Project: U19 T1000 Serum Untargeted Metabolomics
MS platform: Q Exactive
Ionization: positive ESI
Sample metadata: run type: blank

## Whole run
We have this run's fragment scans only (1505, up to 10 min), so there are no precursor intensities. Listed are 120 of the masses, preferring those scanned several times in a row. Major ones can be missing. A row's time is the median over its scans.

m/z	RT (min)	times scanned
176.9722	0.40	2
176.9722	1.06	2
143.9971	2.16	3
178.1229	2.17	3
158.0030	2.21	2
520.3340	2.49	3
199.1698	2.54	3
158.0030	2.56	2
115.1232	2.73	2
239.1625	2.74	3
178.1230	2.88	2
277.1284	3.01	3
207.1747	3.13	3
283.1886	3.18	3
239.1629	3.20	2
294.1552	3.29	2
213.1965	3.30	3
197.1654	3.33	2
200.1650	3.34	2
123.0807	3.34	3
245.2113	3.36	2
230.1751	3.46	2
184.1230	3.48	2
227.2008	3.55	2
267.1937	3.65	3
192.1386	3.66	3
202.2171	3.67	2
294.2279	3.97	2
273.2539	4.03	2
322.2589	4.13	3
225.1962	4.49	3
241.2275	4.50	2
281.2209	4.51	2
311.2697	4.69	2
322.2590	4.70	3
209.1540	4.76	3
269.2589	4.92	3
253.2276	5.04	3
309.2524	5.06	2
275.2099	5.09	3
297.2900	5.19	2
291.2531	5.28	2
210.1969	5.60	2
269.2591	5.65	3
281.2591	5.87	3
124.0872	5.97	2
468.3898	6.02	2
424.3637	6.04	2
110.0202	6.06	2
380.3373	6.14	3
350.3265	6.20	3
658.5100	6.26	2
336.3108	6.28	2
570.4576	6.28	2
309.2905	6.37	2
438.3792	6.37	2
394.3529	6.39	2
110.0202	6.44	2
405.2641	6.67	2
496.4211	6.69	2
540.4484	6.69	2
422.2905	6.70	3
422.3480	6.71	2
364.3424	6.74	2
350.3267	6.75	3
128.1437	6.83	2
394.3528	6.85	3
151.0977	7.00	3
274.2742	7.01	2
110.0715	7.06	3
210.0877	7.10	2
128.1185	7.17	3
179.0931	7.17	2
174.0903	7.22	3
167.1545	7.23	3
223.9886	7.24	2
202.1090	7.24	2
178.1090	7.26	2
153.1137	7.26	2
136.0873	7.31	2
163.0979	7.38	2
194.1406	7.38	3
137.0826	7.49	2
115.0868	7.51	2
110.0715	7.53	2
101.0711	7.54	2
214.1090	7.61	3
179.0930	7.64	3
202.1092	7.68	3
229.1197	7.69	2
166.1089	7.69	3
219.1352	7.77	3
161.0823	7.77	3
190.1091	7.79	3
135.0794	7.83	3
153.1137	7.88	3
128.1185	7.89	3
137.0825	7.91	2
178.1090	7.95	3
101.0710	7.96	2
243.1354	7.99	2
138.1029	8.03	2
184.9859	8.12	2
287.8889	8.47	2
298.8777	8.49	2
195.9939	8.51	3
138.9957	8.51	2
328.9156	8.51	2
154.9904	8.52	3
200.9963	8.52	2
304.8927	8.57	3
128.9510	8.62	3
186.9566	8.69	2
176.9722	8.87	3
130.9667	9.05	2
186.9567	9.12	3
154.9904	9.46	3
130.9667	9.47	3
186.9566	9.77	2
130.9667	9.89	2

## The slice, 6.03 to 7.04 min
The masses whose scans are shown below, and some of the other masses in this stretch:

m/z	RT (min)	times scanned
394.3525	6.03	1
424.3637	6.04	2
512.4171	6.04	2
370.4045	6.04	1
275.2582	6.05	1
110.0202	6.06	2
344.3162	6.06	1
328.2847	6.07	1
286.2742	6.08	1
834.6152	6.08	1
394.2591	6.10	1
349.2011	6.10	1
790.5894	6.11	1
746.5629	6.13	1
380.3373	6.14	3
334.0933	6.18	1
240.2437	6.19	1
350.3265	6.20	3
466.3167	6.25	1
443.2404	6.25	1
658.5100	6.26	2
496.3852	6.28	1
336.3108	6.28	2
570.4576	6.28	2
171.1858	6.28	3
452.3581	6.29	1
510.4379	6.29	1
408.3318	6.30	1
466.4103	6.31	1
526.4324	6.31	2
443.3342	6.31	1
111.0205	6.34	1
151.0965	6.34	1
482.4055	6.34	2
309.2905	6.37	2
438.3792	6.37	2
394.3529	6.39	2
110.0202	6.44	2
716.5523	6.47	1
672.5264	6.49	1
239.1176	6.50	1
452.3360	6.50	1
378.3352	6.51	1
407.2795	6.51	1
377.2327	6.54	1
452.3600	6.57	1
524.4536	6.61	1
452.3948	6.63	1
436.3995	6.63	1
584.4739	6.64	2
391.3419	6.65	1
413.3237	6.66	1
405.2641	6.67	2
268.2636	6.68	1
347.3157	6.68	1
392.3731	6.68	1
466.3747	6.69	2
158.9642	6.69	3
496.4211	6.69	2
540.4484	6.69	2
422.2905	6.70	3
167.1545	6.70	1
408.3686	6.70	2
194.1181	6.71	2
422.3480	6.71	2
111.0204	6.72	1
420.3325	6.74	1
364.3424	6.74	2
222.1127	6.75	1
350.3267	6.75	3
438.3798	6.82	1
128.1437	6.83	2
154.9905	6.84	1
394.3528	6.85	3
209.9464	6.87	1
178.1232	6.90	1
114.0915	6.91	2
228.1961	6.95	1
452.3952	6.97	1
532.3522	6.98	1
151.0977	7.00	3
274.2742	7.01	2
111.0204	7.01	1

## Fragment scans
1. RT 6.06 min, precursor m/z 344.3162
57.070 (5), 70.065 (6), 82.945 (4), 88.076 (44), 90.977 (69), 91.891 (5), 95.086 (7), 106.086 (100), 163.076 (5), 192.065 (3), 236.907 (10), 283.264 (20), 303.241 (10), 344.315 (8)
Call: [M+H]+ of C20H41NO3; a weak lead is N,N-bis(2-hydroxyethyl)hexadecanamide, CCCCCCCCCCCCCCCC(=O)N(CCO)CCO or something close to it. Likely class: Fatty Acyls.
Peak assignments:
- m/z 57.070 C4H9+
- m/z 70.065 C4H8N+
- m/z 88.076 C4H10NO+
- m/z 95.086 C7H11+
- m/z 106.086 C4H12NO2+
- m/z 283.264 C18H35O2+
- m/z 344.315 precursor

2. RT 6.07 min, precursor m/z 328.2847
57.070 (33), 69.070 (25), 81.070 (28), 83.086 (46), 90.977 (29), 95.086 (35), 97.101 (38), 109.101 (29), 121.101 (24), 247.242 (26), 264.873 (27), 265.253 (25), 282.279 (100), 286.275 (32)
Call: Ion formula C19H38NO3+; adduct and structure open.
Peak assignments:
- m/z 57.070 C4H9+
- m/z 69.070 C5H9+
- m/z 81.070 C6H9+
- m/z 83.086 C6H11+
- m/z 95.086 C7H11+
- m/z 97.101 C7H13+
- m/z 109.101 C8H13+
- m/z 121.101 C9H13+
- m/z 247.242 C18H31+
- m/z 265.253 C18H33O+
- m/z 282.279 C18H36NO+
- m/z 286.275 C17H36NO2+

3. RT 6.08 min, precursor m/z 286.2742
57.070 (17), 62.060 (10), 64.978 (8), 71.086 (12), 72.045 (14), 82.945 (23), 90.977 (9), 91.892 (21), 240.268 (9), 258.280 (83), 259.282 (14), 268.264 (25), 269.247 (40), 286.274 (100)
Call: Likely formula C17H35NO2 ([M+H]+, ion C17H36NO2+).
Peak assignments:
- m/z 57.070 C4H9+
- m/z 62.060 C2H8NO+
- m/z 71.086 C5H11+
- m/z 72.045 C3H6NO+
- m/z 240.268 C16H34N+
- m/z 258.280 C16H36NO+
- m/z 268.264 C17H34NO+
- m/z 269.247 C17H33O2+
- m/z 286.274 precursor

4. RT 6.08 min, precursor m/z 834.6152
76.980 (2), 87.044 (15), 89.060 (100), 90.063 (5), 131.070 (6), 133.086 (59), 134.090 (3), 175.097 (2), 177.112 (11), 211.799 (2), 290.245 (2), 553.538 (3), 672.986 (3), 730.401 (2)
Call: [M+NH4]+ of C41H84O15; a weak lead is CCCCCCCCCCCCCOCCOCCOCCOCCOCCOCCOCCOCCOCCOCCOCCOCCOCCOCCO or something close to it.
Peak assignments:
- m/z 87.044 C4H7O2+
- m/z 89.060 C4H9O2+
- m/z 131.070 C6H11O3+
- m/z 133.086 C6H13O3+
- m/z 177.112 C8H17O4+

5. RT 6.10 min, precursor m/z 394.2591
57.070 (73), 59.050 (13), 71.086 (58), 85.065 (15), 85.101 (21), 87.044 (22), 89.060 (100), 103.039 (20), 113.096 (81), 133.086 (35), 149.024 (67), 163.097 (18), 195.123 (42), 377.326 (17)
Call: Likely formula C22H32O5 ([M+NH4]+, ion C22H36NO5+).
Peak assignments:
- m/z 57.070 C4H9+
- m/z 59.050 C3H7O+
- m/z 71.086 C5H11+
- m/z 85.065 C5H9O+
- m/z 85.101 C6H13+
- m/z 87.044 C4H7O2+
- m/z 103.039 C4H7O3+
- m/z 113.096 C7H13O+
- m/z 149.024 C8H5O3+
- m/z 163.097 C7H15O4+
- m/z 195.123 C8H19O5+

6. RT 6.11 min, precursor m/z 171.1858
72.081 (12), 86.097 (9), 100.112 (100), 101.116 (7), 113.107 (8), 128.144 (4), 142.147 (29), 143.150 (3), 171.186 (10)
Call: Likely formula C10H22N2 ([M+H]+, ion C10H23N2+).
Peak assignments:
- m/z 72.081 C4H10N+
- m/z 86.097 C5H12N+
- m/z 100.112 C6H14N+
- m/z 113.107 C6H13N2+
- m/z 171.186 precursor
Ranked candidates for C10H22N2 [M+H]+:
- N,N,N',N'-tetraethylethene-1,2-diamine, CCN(C=CN(CC)CC)CC: 0.17
- other: 0.83

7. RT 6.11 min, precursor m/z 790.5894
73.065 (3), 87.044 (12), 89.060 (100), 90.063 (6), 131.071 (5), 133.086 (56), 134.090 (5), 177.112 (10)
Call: Ion formula probably C39H84NO14+.
Peak assignments:
- m/z 87.044 C4H7O2+
- m/z 89.060 C4H9O2+
- m/z 131.071 C6H11O3+
- m/z 133.086 C6H13O3+
- m/z 177.112 C8H17O4+
Ranked candidates for C39H80O14 [M+NH4]+:
- CCCCCCCCCCCCCOCCOCCOCCOCCOCCOCCOCCOCCOCCOCCOCCOCCOCCO: 0.47
- other: 0.53

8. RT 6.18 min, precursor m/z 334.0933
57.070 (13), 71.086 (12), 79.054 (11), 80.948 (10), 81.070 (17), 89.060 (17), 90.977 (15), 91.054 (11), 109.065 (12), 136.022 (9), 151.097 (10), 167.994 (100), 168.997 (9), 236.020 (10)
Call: Candidate ion formulas, none certain: C17H20NO2S2+ 0.58. If right, neutral C17H19NO2S2, [M+H]+. Under C17H20NO2S2+: peaks explained: 236.020 C11H10NOS2+, 167.994 C7H6NS2+, 136.022 C7H6NS+, 109.065 C7H9O+, 91.054 C7H7+, 81.070 C6H9+, 79.054 C6H7+, 71.086 C5H11+, 57.070 C4H9+. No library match.

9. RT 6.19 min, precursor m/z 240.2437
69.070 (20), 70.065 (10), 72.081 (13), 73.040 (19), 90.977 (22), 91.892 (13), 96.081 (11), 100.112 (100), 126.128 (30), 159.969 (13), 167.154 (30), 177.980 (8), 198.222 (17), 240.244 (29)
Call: Likely formula C14H29N3 ([M+H]+, ion C14H30N3+).
Peak assignments:
- m/z 69.070 C5H9+
- m/z 70.065 C4H8N+
- m/z 72.081 C4H10N+
- m/z 96.081 C6H10N+
- m/z 100.112 C6H14N+
- m/z 126.128 C8H16N+
- m/z 167.154 C10H19N2+
- m/z 198.222 C13H28N+
- m/z 240.244 precursor

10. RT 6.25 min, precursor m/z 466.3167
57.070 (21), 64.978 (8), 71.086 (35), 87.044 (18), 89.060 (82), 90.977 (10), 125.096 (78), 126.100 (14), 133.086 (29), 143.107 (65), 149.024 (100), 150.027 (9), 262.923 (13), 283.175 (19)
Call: Likely formula C26H40O6 ([M+NH4]+, ion C26H44NO6+).
Peak assignments:
- m/z 57.070 C4H9+
- m/z 71.086 C5H11+
- m/z 87.044 C4H7O2+
- m/z 125.096 C8H13O+
- m/z 143.107 C8H15O2+
- m/z 149.024 C8H5O3+

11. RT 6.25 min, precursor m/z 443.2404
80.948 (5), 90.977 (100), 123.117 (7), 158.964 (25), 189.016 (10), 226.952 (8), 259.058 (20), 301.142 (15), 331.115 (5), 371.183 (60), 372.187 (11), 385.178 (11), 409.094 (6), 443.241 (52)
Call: Ion formula probably C24H36NaO6+. This scan alone may not settle the call.

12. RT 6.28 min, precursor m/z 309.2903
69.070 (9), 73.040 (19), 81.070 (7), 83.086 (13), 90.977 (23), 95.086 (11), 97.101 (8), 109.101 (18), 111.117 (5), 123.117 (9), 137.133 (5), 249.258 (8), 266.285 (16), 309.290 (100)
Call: Ion formula probably C19H37N2O+. This ion alone may not settle the call.
Peak assignments:
- m/z 69.070 C5H9+
- m/z 73.040 C2H5N2O+
- m/z 81.070 C6H9+
- m/z 83.086 C6H11+
- m/z 95.086 C7H11+
- m/z 97.101 C7H13+
- m/z 109.101 C8H13+
- m/z 111.117 C8H15+
- m/z 123.117 C9H15+
- m/z 137.133 C10H17+
- m/z 249.258 C18H33+
- m/z 266.285 C18H36N+
- m/z 309.290 precursor

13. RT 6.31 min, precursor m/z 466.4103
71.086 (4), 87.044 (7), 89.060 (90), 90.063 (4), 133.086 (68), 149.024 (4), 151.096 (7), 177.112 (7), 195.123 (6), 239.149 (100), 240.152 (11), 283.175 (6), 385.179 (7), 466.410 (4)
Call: Likely formula C25H52O6 ([M+NH4]+, ion C25H56NO6+).
Peak assignments:
- m/z 71.086 C5H11+
- m/z 87.044 C4H7O2+
- m/z 151.096 C6H15O4+
- m/z 195.123 C8H19O5+
- m/z 239.149 C10H23O6+
- m/z 466.410 precursor
Ranked candidates for C25H52O6 [M+NH4]+:
- CCCCCCCCCCCCCCCOCCOCCOCCOCCOCCO: 0.29
- CCCCCCCCCCCCCC(C)OCCOCCOCCOCCOCCO (in silico): 0.06
- other: 0.65

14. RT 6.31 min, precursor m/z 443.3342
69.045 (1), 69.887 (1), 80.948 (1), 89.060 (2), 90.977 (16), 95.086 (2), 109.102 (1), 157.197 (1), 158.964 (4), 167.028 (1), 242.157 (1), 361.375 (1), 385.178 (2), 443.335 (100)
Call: Small ions: 109.102 C8H13+, 95.086 C7H11+, 89.060 C4H9O2+, 69.045 C3H5N2+. Formula: undetermined. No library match.

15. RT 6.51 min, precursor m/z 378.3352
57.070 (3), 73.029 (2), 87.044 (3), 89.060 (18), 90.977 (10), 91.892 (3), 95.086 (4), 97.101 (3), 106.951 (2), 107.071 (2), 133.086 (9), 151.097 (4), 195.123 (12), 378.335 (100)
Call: Likely formula C22H45NO2 ([M+Na]+, ion C22H45NNaO2+). This ion alone may not settle the call.
Peak assignments:
- m/z 57.070 C4H9+
- m/z 73.029 C3H5O2+
- m/z 87.044 C4H7O2+
- m/z 95.086 C7H11+
- m/z 97.101 C7H13+
- m/z 378.335 precursor

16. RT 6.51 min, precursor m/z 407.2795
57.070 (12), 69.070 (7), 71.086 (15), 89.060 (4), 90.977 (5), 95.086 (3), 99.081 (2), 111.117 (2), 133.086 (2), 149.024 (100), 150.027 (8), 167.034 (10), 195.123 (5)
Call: Likely formula C24H38O5 ([M+H]+, ion C24H39O5+).
Peak assignments:
- m/z 57.070 C4H9+
- m/z 69.070 C5H9+
- m/z 71.086 C5H11+
- m/z 149.024 C8H5O3+
- m/z 167.034 C8H7O4+
- m/z 195.123 C8H19O5+

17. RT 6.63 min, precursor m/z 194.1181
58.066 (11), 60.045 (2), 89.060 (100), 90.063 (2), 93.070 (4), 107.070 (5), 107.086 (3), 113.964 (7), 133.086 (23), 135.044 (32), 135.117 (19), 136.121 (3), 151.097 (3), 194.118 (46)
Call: Ion formula probably C11H16NO2+.
Peak assignments:
- m/z 58.066 C3H8N+
- m/z 93.070 C7H9+
- m/z 135.044 C8H7O2+
- m/z 135.117 C10H15+
- m/z 194.118 precursor

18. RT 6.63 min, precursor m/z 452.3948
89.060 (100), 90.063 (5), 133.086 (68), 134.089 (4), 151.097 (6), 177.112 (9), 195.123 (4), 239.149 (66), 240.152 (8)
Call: Likely CCCCCCCCCCCCCCOCCOCCOCCOCCOCCO or a close isomer (C24H50O6, [M+NH4]+). Likely class: Organooxygen compounds.
Peak assignments:
- m/z 151.097 C6H15O4+
- m/z 239.149 C10H23O6+

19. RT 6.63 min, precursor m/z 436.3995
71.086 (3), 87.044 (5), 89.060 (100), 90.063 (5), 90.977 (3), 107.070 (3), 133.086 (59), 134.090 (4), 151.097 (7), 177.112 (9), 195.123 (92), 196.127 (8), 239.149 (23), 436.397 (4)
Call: [M+NH4]+ of C24H50O5; a weak lead is 2-[2-[2-(2-hexadecoxyethoxy)ethoxy]ethoxy]ethanol, CCCCCCCCCCCCCCCCOCCOCCOCCOCCO or something close to it. Likely class: Organooxygen compounds.
Peak assignments:
- m/z 87.044 C4H7O2+
- m/z 151.097 C6H15O4+
- m/z 195.123 C8H19O5+
- m/z 436.397 precursor

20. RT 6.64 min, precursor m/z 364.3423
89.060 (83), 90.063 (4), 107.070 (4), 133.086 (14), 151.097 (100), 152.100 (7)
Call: [M+NH4]+ of C20H42O4; a weak lead is 2-[2-(2-tetradecoxyethoxy)ethoxy]ethanol, CCCCCCCCCCCCCCOCCOCCOCCO or something close to it. Likely class: Organooxygen compounds.
Peak assignments:
- m/z 107.070 C4H11O3+
- m/z 151.097 C6H15O4+

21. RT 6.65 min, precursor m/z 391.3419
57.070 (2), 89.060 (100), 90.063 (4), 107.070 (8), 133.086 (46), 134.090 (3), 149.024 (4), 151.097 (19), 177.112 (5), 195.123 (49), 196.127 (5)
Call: Likely 2-[2-[2-(2-tetradecoxyethoxy)ethoxy]ethoxy]ethanol, CCCCCCCCCCCCCCOCCOCCOCCOCCO or a close isomer (C22H46O5, [M+H]+). Likely class: Organooxygen compounds.
Peak assignments:
- m/z 107.070 C4H11O3+
- m/z 151.097 C6H15O4+
- m/z 195.123 C8H19O5+

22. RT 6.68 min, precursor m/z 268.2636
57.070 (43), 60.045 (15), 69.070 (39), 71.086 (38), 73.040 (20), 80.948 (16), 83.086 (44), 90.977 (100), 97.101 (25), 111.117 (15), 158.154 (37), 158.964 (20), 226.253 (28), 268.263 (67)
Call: Ion formula C17H34NO+; adduct and structure open.
Peak assignments:
- m/z 57.070 C4H9+
- m/z 60.045 C2H6NO+
- m/z 69.070 C5H9+
- m/z 71.086 C5H11+
- m/z 83.086 C6H11+
- m/z 97.101 C7H13+
- m/z 111.117 C8H15+
- m/z 158.154 C9H20NO+
- m/z 226.253 C15H32N+
- m/z 268.263 precursor
Ranked candidates for C17H33NO [M+H]+:
- N-[(E)-pentadec-2-enyl]acetamide, CCCCCCCCCCCCC=CCNC(C)=O: 0.28
- other: 0.72

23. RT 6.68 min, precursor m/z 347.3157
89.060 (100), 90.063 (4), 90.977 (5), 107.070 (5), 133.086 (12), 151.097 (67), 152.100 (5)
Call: Comes out with scan 20, and the two masses fit one molecule, C20H42O4, as [M+NH4]+ there and [M+H]+ here. Likely 2-[2-(2-tetradecoxyethoxy)ethoxy]ethanol, CCCCCCCCCCCCCCOCCOCCOCCO or a close isomer (C20H42O4, [M+H]+). Likely class: Organooxygen compounds.
Peak assignments:
- m/z 107.070 C4H11O3+
- m/z 151.097 C6H15O4+

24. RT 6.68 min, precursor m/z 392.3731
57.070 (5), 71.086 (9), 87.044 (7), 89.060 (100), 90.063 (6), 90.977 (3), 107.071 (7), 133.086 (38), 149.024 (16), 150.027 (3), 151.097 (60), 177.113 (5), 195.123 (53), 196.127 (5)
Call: [M+NH4]+ of C22H46O4; a weak lead is 2-[2-(2-hexadecoxyethoxy)ethoxy]ethanol, CCCCCCCCCCCCCCCCOCCOCCOCCO or something close to it.
Peak assignments:
- m/z 57.070 C4H9+
- m/z 71.086 C5H11+
- m/z 87.044 C4H7O2+
- m/z 107.071 C4H11O3+
- m/z 151.097 C6H15O4+

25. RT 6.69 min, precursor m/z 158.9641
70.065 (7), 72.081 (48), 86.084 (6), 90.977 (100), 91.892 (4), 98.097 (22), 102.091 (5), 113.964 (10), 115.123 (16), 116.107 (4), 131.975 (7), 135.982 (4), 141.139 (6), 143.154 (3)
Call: Likely salt cluster ion. This scan alone may not settle the call.

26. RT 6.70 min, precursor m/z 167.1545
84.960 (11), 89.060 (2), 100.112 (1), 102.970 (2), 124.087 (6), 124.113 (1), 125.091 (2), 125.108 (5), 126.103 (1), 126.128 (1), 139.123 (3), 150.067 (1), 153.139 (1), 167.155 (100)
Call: Ion formula probably C10H19N2+. This spectrum alone may not be enough to confirm it.

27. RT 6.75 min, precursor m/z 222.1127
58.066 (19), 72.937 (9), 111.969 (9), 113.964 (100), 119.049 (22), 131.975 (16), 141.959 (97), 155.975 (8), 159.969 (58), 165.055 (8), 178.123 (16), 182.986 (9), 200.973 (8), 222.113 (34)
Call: Ion formula probably C12H16NO3+. Much of the strong signal is not assigned to this ion.

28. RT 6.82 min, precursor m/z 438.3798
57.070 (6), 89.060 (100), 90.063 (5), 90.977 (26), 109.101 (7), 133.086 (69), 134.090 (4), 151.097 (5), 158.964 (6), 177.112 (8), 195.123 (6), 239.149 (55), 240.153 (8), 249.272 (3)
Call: Likely formula C23H48O6 ([M+NH4]+, ion C23H52NO6+). Likely class: Organooxygen compounds.
Peak assignments:
- m/z 57.070 C4H9+
- m/z 109.101 C8H13+
- m/z 151.097 C6H15O4+
- m/z 195.123 C8H19O5+
- m/z 239.149 C10H23O6+
Ranked candidates for C23H48O6 [M+NH4]+:
- 2-[2-[2-[2-(2-tridecoxyethoxy)ethoxy]ethoxy]ethoxy]ethanol, CCCCCCCCCCCCCOCCOCCOCCOCCOCCO: 0.13
- CCCCCCCCCCCC(C)OCCOCCOCCOCCOCCO (in silico): 0.08
- CCCCCCCC(CCCCC)OCCOCCOCCOCCOCCO: 0.03
- other: 0.76

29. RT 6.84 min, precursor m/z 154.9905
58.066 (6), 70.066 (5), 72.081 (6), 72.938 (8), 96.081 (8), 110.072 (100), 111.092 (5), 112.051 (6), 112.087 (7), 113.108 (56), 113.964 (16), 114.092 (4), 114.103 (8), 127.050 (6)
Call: Likely inorganic or metal-containing ion. This scan alone may not settle the call.

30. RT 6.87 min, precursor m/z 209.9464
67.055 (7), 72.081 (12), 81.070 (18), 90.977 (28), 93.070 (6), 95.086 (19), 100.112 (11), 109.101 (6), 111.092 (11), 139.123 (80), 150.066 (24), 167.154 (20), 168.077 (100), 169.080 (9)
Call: Formula: undetermined. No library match.

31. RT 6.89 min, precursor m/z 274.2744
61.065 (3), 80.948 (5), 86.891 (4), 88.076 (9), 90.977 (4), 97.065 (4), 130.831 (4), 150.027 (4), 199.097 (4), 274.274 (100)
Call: Ion formula C16H36NO2+; adduct and structure open.

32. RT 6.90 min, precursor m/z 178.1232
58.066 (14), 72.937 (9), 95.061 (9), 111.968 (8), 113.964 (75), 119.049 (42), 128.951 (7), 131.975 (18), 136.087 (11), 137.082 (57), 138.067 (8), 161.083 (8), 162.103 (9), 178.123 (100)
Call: Likely formula C11H16NO ([M]+, ion C11H16NO+).

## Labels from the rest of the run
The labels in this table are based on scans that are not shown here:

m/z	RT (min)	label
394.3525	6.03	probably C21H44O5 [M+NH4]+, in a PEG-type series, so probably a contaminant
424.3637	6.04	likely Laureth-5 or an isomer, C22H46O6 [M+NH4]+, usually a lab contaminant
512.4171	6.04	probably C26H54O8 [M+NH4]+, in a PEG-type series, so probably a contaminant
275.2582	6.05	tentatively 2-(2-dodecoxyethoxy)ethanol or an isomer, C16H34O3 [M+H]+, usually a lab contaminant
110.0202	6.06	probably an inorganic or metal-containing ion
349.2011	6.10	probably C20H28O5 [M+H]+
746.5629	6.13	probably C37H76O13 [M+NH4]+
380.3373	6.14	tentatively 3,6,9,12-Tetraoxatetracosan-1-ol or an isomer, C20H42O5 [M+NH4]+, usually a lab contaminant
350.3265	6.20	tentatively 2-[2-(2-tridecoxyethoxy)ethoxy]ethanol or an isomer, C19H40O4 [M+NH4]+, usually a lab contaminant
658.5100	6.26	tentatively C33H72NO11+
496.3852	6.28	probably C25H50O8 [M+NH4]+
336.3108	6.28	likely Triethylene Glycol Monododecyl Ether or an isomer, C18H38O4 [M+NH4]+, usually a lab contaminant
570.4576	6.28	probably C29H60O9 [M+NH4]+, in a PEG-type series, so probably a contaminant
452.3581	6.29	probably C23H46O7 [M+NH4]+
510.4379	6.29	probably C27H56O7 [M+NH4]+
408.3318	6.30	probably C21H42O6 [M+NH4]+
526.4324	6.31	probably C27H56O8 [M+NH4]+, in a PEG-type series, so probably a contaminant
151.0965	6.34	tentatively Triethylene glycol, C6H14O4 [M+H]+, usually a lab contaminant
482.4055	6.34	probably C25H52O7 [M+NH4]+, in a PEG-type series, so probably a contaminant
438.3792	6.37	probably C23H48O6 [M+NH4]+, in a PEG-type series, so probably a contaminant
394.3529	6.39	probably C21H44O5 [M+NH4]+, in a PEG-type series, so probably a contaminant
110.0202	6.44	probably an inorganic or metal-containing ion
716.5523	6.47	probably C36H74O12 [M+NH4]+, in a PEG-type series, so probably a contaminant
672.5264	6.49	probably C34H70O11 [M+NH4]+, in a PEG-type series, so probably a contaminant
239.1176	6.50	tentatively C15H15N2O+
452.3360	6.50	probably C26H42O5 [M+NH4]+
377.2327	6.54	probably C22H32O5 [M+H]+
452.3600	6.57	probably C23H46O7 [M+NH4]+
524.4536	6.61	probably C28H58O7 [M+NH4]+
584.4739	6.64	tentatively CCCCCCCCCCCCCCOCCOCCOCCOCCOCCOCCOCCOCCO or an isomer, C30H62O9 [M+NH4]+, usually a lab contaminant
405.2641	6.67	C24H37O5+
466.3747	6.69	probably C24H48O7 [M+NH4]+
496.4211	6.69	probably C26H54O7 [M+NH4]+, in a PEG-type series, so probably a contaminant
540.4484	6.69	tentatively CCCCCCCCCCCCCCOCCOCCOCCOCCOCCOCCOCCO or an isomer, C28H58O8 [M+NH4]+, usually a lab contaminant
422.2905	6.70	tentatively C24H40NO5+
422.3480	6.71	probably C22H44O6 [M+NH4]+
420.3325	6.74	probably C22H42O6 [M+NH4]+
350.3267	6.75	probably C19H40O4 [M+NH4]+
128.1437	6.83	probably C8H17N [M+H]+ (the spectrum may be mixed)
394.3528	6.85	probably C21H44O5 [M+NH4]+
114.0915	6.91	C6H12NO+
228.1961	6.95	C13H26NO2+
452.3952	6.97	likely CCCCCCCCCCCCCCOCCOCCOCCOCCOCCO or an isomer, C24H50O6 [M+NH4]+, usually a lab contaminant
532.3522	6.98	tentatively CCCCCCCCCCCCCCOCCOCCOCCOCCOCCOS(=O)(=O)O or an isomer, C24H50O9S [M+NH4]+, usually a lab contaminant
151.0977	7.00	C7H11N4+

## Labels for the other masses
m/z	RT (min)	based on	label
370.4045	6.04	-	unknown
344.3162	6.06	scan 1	tentatively N,N-bis(2-hydroxyethyl)hexadecanamide or an isomer, C20H41NO3 [M+H]+, usually a lab contaminant
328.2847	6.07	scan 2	C19H38NO3+
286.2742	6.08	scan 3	probably C17H35NO2 [M+H]+
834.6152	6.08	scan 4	tentatively CCCCCCCCCCCCCOCCOCCOCCOCCOCCOCCOCCOCCOCCOCCOCCOCCOCCOCCO or an isomer, C41H84O15 [M+NH4]+, usually a lab contaminant
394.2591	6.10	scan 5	probably C22H32O5 [M+NH4]+
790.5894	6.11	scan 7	tentatively C39H84NO14+
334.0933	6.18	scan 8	unknown
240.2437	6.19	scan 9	probably C14H29N3 [M+H]+
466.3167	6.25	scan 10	probably C26H40O6 [M+NH4]+
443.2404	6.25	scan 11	tentatively C24H36NaO6+
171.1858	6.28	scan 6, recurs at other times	probably C10H22N2 [M+H]+ (perhaps background, or a peak's tail)
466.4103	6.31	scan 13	probably C25H52O6 [M+NH4]+
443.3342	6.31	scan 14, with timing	probably [M+Na]+ of the molecule that gives 438.3792 (C23H48O6), in a PEG-type series, so probably a contaminant
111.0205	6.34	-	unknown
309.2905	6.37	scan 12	tentatively C19H37N2O+
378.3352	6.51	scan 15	probably C22H45NO2 [M+Na]+
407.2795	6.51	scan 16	probably C24H38O5 [M+H]+
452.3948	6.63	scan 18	likely CCCCCCCCCCCCCCOCCOCCOCCOCCOCCO or an isomer, C24H50O6 [M+NH4]+, usually a lab contaminant
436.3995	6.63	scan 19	tentatively 2-[2-[2-(2-hexadecoxyethoxy)ethoxy]ethoxy]ethanol or an isomer, C24H50O5 [M+NH4]+, usually a lab contaminant
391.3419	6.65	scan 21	likely 2-[2-[2-(2-tetradecoxyethoxy)ethoxy]ethoxy]ethanol or an isomer, C22H46O5 [M+H]+, usually a lab contaminant
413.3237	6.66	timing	probably [M+Na]+ of the molecule that gives 391.3419 (C22H46O5), usually a lab contaminant
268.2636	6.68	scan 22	C17H34NO+
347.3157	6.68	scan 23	likely 2-[2-(2-tetradecoxyethoxy)ethoxy]ethanol or an isomer, C20H42O4 [M+H]+, usually a lab contaminant
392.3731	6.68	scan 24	tentatively 2-[2-(2-hexadecoxyethoxy)ethoxy]ethanol or an isomer, C22H46O4 [M+NH4]+, usually a lab contaminant
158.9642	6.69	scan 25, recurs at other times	probably a salt cluster ion (perhaps background, or a peak's tail)
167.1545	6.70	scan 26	tentatively C10H19N2+
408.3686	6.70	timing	probably [M+NH4]+ of the molecule that gives 391.3419 (C22H46O5), usually a lab contaminant
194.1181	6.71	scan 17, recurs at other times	tentatively C11H16NO2+ (perhaps background, or a peak's tail)
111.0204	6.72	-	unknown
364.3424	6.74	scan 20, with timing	probably [M+NH4]+ of the molecule that gives 347.3157 (likely 2-[2-(2-tetradecoxyethoxy)ethoxy]ethanol or an isomer), usually a lab contaminant
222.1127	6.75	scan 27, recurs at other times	tentatively C12H16NO3+ (the spectrum may be mixed) (perhaps background, or a peak's tail)
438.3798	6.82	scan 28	probably C23H48O6 [M+NH4]+
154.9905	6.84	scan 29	probably an inorganic or metal-containing ion
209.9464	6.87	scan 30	unknown
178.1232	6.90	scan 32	probably C11H16NO [M]+
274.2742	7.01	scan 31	probably C16H36NO2+
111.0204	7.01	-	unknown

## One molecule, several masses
- At 6.37 min, 2 masses probably come from one molecule, C23H48O6, in a PEG-type series, so probably a contaminant: 438.3792 [M+NH4]+ and 443.3342 [M+Na]+.
- At 6.65 min, 3 masses probably come from one molecule, likely 2-[2-[2-(2-tetradecoxyethoxy)ethoxy]ethoxy]ethanol or an isomer (C22H46O5), usually a lab contaminant: 391.3419 [M+H]+, 413.3237 [M+Na]+ and 408.3686 [M+NH4]+.
- At 6.68 min, 2 masses probably come from one molecule, likely 2-[2-(2-tetradecoxyethoxy)ethoxy]ethanol or an isomer (C20H42O4), usually a lab contaminant: 347.3157 [M+H]+ and 364.3424 [M+NH4]+.